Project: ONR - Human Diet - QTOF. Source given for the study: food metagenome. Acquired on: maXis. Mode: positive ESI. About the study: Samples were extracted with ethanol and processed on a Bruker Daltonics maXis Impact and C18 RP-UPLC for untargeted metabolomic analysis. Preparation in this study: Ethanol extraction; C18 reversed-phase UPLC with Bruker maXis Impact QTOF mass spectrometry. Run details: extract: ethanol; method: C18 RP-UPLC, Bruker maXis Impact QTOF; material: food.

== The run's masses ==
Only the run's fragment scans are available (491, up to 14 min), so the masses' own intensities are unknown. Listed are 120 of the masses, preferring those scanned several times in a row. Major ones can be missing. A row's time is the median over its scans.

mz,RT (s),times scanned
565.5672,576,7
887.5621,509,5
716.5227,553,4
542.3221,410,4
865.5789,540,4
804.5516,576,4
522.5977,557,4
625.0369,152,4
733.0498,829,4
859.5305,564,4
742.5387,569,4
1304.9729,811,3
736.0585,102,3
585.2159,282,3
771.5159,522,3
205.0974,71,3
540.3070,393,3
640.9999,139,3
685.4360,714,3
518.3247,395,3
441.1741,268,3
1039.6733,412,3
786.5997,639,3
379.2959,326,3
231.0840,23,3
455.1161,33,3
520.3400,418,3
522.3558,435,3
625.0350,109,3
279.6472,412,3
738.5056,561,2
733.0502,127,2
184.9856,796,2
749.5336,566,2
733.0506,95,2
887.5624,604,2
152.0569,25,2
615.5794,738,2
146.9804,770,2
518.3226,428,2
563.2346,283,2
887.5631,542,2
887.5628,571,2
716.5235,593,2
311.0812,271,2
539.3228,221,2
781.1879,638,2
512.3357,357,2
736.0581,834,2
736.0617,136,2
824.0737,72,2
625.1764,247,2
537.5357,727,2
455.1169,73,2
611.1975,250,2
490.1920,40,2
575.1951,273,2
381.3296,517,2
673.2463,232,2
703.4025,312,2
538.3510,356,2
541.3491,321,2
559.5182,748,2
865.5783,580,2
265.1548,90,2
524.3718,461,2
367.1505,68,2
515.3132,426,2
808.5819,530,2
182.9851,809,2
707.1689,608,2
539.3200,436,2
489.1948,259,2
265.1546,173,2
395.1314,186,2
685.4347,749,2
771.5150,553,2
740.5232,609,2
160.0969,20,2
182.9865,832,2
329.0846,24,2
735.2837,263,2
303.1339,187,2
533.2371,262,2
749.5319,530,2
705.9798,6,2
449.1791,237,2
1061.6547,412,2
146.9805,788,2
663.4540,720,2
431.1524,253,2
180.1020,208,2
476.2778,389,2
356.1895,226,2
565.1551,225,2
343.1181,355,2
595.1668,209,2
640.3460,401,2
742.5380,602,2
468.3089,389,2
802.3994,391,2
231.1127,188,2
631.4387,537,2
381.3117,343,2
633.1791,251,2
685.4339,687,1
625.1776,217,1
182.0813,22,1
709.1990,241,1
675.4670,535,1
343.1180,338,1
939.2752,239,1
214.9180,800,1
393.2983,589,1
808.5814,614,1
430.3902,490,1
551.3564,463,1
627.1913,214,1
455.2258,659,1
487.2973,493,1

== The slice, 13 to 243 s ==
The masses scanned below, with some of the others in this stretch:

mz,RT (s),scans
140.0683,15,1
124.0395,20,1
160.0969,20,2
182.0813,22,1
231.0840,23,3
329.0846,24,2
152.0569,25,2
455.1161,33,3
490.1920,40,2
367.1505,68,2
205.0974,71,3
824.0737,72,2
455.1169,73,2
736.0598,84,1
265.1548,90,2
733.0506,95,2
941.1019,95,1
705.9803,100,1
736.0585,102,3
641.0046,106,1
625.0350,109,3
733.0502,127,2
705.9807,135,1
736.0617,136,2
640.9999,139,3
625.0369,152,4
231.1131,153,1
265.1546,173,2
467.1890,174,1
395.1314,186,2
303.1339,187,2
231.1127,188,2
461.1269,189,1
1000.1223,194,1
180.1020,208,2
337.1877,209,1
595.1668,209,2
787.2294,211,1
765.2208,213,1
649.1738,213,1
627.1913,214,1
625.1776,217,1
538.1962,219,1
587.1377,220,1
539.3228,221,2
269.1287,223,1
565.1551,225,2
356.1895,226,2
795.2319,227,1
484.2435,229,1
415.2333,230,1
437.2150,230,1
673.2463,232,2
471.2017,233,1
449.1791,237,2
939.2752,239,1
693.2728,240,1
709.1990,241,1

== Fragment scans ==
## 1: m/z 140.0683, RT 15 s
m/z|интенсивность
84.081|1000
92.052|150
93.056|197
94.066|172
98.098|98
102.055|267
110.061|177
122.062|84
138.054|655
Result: The ion is C5H11NNaO2+. This ion alone may not settle the call.

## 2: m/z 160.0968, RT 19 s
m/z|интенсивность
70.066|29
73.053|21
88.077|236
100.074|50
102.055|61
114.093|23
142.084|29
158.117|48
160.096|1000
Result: The ion is C7H14NO3+. This scan alone may not settle the call.

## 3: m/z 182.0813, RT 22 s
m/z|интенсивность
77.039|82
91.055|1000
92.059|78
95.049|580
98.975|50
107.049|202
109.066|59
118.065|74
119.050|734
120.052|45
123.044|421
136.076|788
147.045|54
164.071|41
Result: Neutral formula C9H11NO3 ([M+H]+); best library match Tyrosine, SMILES NC(Cc1ccc(O)cc1)C(=O)O. Class: Carboxylic acids and derivatives.

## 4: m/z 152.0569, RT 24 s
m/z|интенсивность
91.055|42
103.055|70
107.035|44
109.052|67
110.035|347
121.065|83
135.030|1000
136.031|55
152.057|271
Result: The ion is C5H6N5O+. Class: Imidazopyrimidines.

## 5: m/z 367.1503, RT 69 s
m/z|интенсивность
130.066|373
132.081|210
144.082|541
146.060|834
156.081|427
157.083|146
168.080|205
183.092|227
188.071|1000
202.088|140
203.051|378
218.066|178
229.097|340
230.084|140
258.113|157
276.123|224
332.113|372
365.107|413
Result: Level 3: C17H22N2O7 | [M+H]+ | 1-beta-D-Glucopyranosyl-L-tryptophan or isomer | NC(Cc1cn(C2OC(CO)C(O)C(O)C2O)c2ccccc12)C(=O)O

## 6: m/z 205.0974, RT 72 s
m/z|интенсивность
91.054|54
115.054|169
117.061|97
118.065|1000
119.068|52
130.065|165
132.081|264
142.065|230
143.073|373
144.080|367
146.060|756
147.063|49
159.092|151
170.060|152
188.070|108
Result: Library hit: Tryptophan; C11H12N2O2; [M+H]+; NC(Cc1c[nH]c2ccccc12)C(=O)O. Class: Indoles and derivatives.

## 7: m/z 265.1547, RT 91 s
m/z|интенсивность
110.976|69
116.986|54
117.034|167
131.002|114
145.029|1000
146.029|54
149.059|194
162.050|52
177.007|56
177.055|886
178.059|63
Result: Fragment formulas: 177.055 C10H9O3+, 149.059 C9H9O2+, 145.029 C9H5O2+, 117.034 C8H5O+. Feruloylputrescine, COc1cc(C=CC(=O)NCCCCN)ccc1O; C14H20N2O3, [M+H]+. No standard was run. Class: Cinnamic acids and derivatives.
Structure candidates for C14H20N2O3 [M+H]+, most likely first:
  Feruloylputrescine, COc1cc(C=CC(=O)NCCCCN)ccc1O, p=0.95
  something else, p=0.05

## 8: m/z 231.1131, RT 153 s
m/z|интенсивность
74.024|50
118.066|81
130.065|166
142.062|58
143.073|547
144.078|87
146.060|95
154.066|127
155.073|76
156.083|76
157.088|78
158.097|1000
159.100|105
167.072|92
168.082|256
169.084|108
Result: Neutral formula C13H14N2O2 ([M+H]+); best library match Tetrahydroharman-3-carboxylic acid, SMILES C1c2c([nH]c3ccccc23)C(C)NC1C(=O)O.

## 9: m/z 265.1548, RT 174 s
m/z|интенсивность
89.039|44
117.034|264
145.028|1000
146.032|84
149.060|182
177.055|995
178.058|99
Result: Characteristic ions: 177.055 feruloyl acylium. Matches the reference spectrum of Feruloylputrescine. Formula C14H20N2O3, ion [M+H]+, structure C(N)CCCNC(=O)C=Cc1ccc(O)c(OC)c1.

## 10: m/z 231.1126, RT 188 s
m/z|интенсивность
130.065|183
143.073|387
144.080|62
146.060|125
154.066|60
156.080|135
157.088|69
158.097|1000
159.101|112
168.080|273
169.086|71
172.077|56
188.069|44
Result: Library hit: Tetrahydroharman-3-carboxylic acid; C13H14N2O2; [M+H]+; CC1NC(C(=O)O)Cc2c1[nH]c1ccccc21.

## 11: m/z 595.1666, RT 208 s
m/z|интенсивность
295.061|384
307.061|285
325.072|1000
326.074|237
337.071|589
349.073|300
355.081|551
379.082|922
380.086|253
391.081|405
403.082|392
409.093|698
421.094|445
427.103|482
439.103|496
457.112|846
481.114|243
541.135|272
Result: Vicenin 2, C27H30O15, [M+H]+, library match (level 2). SMILES O=c1cc(-c2ccc(O)cc2)oc2c(C3OC(CO)C(O)C(O)C3O)c(O)c(C3OC(CO)C(O)C(O)C3O)c(O)c12 The isomer 5,7-dihydroxy-3-(4-hydroxyphenyl)-6,8-bis[3,4,5-trihydroxy-6-(hydroxymethyl)oxan-2-yl]chromen-4-one (O=c1c(-c2ccc(O)cc2)coc2c(C3OC(CO)C(O)C(O)C3O)c(O)c(C3OC(CO)C(O)C(O)C3O)c(O)c12) fits about as well.

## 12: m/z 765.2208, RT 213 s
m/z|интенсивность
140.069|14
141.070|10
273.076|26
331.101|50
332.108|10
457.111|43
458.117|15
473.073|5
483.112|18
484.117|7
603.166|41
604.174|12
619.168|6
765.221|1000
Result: Peaks explained: 619.168 C29H31O15+, 473.073 C22H17O12+, 457.111 C21H22NaO10+, 331.101 C12H20NaO9+, 273.076 C15H13O5+, 141.070 C11H9+. Tentatively CC1OC(OC2C(Oc3cc(O)c4c(c3)OC(c3ccc(OC5OC(CO)C(O)C(O)C5O)cc3)CC4=O)OC(CO)C(O)C2O)C(O)C(O)C1O or a related isomer (C33H42O19, [M+Na]+). Class: Flavonoids.
Structure candidates for C33H42O19 [M+Na]+, most likely first:
  CC1OC(OC2C(Oc3cc(O)c4c(c3)OC(c3ccc(OC5OC(CO)C(O)C(O)C5O)cc3)CC4=O)OC(CO)C(O)C2O)C(O)C(O)C1O, p=0.08
  CC1OC(OCC2OC(Oc3cc(O)c4c(c3)OC(c3ccc(OC5OC(CO)C(O)C(O)C5O)cc3)CC4=O)C(O)C(O)C2O)C(O)C(O)C1O, p=0.05
  something else, p=0.87

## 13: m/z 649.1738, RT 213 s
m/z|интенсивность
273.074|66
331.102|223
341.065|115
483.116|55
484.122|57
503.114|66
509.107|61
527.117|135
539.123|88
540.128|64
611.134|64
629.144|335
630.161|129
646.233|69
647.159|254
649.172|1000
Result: C28H34NaO16+; most likely C28H34O16 as [M+Na]+. No structure assigned.

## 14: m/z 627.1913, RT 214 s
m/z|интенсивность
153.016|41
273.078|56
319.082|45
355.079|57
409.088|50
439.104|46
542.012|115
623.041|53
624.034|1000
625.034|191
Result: Elutes with scan 13, and together they fit one molecule, C28H34O16, as [M+Na]+ there and [M+H]+ here. That would make the ion C28H35O16+.

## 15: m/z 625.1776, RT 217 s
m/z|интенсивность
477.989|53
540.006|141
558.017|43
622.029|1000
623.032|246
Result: The ion is C28H33O16+. Some main peaks are unassigned, so the spectrum may be mixed.

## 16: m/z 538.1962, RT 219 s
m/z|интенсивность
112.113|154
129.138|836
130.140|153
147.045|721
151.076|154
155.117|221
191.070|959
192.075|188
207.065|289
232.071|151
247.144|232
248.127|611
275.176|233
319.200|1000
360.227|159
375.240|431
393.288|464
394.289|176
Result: Low-mass fragments fit 129.138 C7H17N2+, 112.113 C7H14N+. Formula: undetermined. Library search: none.

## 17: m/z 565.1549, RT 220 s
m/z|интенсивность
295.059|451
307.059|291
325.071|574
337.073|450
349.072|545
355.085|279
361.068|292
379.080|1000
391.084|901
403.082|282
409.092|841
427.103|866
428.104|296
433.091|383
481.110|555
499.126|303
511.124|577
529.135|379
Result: Mass differences fit 2 H2O to 529.135, 3 H2O to 511.124. Peaks explained: 511.124 C26H23O11+, 427.103 C22H19O9+, 337.073 C19H13O6+, 325.071 C18H13O6+. The ion is C26H29O14+.

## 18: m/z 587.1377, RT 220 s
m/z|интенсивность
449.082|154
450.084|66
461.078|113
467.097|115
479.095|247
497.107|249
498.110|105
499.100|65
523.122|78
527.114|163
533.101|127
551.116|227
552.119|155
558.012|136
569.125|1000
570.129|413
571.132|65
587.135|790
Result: Mass differences fit 2 H2O to 551.116. The ion is C26H28NaO14+. This scan alone may not settle the call.

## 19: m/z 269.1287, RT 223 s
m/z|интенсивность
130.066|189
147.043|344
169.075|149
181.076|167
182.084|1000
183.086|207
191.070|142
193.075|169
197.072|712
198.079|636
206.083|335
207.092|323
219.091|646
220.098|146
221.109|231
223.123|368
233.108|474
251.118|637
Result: Mass differences fit H2O to 251.118, 2 H2O to 233.108, CH2O2 to 223.123. Tentatively 5-(9H-pyrido[3,4-b]indol-1-yl)pent-2-ene-1,5-diol, OCC=CCC(O)c1nccc2c1[nH]c1ccccc12 or a related isomer (C16H16N2O2, [M+H]+). Class: Harmala alkaloids.
Structure candidates for C16H16N2O2 [M+H]+, most likely first:
  5-(9H-pyrido[3,4-b]indol-1-yl)pent-2-ene-1,5-diol, OCC=CCC(O)c1nccc2c1[nH]c1ccccc12, p=0.40
  [(2R,5S)-5-(9H-pyrido[3,4-b]indol-1-yl)oxolan-2-yl]methanol, OCC1CCC(c2nccc3c2[nH]c2ccccc23)O1, p=0.08
  C=C(CO)CC(O)c1nccc2c1[nH]c1ccccc12 (in silico), p=0.04
  something else, p=0.48

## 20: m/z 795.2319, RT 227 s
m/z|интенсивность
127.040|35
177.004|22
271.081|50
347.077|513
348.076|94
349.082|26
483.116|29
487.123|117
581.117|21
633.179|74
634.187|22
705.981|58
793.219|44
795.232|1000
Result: Mass differences fit C6H10O5 to 633.179. Ion formula probably C34H44NaO20+.

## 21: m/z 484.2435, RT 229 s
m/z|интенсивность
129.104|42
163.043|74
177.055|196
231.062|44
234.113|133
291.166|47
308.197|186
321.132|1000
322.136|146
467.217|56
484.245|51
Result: Tentatively Caffeoyl,feruloyl-spermidine, COc1cc(C=CC(=O)NCCCCNCCCNC(=O)C=Cc2ccc(O)c(O)c2)ccc1O or a related isomer (C26H33N3O6, [M+H]+). This scan alone may not settle the call.
Structure candidates for C26H33N3O6 [M+H]+, most likely first:
  Caffeoyl,feruloyl-spermidine, COc1cc(C=CC(=O)NCCCCNCCCNC(=O)C=Cc2ccc(O)c(O)c2)ccc1O, p=0.10
  something else, p=0.90

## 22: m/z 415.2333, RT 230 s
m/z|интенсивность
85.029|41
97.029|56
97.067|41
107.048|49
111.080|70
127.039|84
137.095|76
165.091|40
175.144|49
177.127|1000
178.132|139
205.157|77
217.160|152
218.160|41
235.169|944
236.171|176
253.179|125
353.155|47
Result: The ion is C21H35O8+. This scan alone may not settle the call.

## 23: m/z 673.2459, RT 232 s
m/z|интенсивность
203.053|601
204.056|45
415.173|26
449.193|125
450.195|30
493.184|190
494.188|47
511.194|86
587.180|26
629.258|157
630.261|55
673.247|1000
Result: Mass differences fit CO2 to 629.258, C6H10O5 to 511.194, C6H12O6 to 493.184. Tentatively CC1(C)OC2CC(=O)OCC23C1CC(=O)C1(C)C3CCC(C)(C(OC2OC(CO)C(O)C(O)C2O)c2ccoc2)C12OC2C(=O)O or a related isomer (C32H42O14, [M+Na]+). Class: Prenol lipids.

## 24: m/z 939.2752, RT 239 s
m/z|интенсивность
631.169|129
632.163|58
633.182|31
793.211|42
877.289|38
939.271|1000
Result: C40H52NaO24+; most likely C40H52O24 as [M+Na]+. No structure assigned.

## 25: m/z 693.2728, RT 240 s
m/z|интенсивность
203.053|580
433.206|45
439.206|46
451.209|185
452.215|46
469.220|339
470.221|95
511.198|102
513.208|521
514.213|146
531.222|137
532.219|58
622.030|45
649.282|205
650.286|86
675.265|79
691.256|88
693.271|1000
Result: Mass differences fit CO2 to 649.282, C6H10O5 to 531.222, C6H12O6 to 513.208. Tentatively CC(C)(O)C1CC(=O)C2(C)C(CCC(C)(C(OC3OC(CO)C(O)C(O)C3O)c3ccoc3)C23OC3C(=O)O)C1(C)C(O)CC(=O)O or a related isomer (C32H46O15, [M+Na]+).

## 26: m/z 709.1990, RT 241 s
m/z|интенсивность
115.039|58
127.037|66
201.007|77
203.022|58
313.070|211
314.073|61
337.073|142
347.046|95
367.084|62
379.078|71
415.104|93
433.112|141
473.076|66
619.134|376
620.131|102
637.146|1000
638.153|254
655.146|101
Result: Peaks explained: 433.112 C21H21O10+, 347.046 C9H15O14+, 337.073 C19H13O6+, 313.070 C17H13O6+. Ion formula probably C32H37O18+.

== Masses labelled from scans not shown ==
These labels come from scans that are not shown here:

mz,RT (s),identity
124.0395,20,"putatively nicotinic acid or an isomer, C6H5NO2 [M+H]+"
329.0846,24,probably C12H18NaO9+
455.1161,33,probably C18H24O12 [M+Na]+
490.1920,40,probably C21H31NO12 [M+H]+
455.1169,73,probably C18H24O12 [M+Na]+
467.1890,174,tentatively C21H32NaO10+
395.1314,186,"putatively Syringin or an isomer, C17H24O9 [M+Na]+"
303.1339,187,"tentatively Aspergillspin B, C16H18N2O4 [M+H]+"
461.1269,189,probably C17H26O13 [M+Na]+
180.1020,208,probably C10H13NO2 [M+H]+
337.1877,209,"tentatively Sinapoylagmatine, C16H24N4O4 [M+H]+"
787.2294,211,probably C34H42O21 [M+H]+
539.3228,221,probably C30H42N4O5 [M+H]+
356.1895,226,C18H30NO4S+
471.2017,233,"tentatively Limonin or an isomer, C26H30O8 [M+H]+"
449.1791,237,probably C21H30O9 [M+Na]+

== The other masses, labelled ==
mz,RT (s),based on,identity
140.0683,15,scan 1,probably C5H11NNaO2+
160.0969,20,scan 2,probably C7H14NO3+
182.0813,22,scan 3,"putatively Tyrosine, C9H11NO3 [M+H]+"
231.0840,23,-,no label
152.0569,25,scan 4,C5H6N5O+
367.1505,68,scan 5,"tentatively 1-beta-D-Glucopyranosyl-L-tryptophan or an isomer, C17H22N2O7 [M+H]+"
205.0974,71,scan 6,"putatively Tryptophan, C11H12N2O2 [M+H]+"
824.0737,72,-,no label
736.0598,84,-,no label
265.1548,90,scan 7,"Feruloylputrescine, C14H20N2O3 [M+H]+"
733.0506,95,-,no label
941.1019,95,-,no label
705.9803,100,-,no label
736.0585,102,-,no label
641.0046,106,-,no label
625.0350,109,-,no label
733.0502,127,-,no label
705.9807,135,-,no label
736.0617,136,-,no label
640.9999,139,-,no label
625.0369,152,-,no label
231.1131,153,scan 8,"putatively Tetrahydroharman-3-carboxylic acid, C13H14N2O2 [M+H]+"
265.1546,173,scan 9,"putatively Feruloylputrescine, C14H20N2O3 [M+H]+"
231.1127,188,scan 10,"putatively Tetrahydroharman-3-carboxylic acid, C13H14N2O2 [M+H]+"
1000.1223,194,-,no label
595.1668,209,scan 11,"putatively Vicenin 2 or an isomer, C27H30O15 [M+H]+"
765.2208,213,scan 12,"tentatively CC1OC(OC2C(Oc3cc(O)c4c(c3)OC(c3ccc(OC5OC(CO)C(O)C(O)C5O)cc3)CC4=O)OC(CO)C(O)C2O)C(O)C(O)C1O or an isomer, C33H42O19 [M+Na]+"
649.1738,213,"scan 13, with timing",probably [M+Na]+ of the molecule that gives 627.1913 (C28H34O16)
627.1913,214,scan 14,probably C28H34O16 [M+H]+ (the spectrum may be mixed)
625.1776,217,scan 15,probably C28H33O16+ (the spectrum may be mixed)
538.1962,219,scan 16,no label
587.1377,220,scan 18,probably C26H28NaO14+
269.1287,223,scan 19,"tentatively 5-(9H-pyrido[3,4-b]indol-1-yl)pent-2-ene-1,5-diol or an isomer, C16H16N2O2 [M+H]+"
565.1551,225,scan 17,probably C26H29O14+
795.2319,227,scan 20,tentatively C34H44NaO20+
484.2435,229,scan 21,"tentatively Caffeoyl,feruloyl-spermidine or an isomer, C26H33N3O6 [M+H]+"
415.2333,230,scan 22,probably C21H35O8+
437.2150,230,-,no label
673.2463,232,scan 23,"tentatively CC1(C)OC2CC(=O)OCC23C1CC(=O)C1(C)C3CCC(C)(C(OC2OC(CO)C(O)C(O)C2O)c2ccoc2)C12OC2C(=O)O or an isomer, C32H42O14 [M+Na]+"
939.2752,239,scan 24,probably C40H52O24 [M+Na]+
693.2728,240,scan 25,"tentatively CC(C)(O)C1CC(=O)C2(C)C(CCC(C)(C(OC3OC(CO)C(O)C(O)C3O)c3ccoc3)C23OC3C(=O)O)C1(C)C(O)CC(=O)O or an isomer, C32H46O15 [M+Na]+"
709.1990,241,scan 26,tentatively C32H37O18+

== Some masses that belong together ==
- At 214 s, 2 masses probably come from one molecule, C28H34O16: 627.1913 [M+H]+ and 649.1738 [M+Na]+.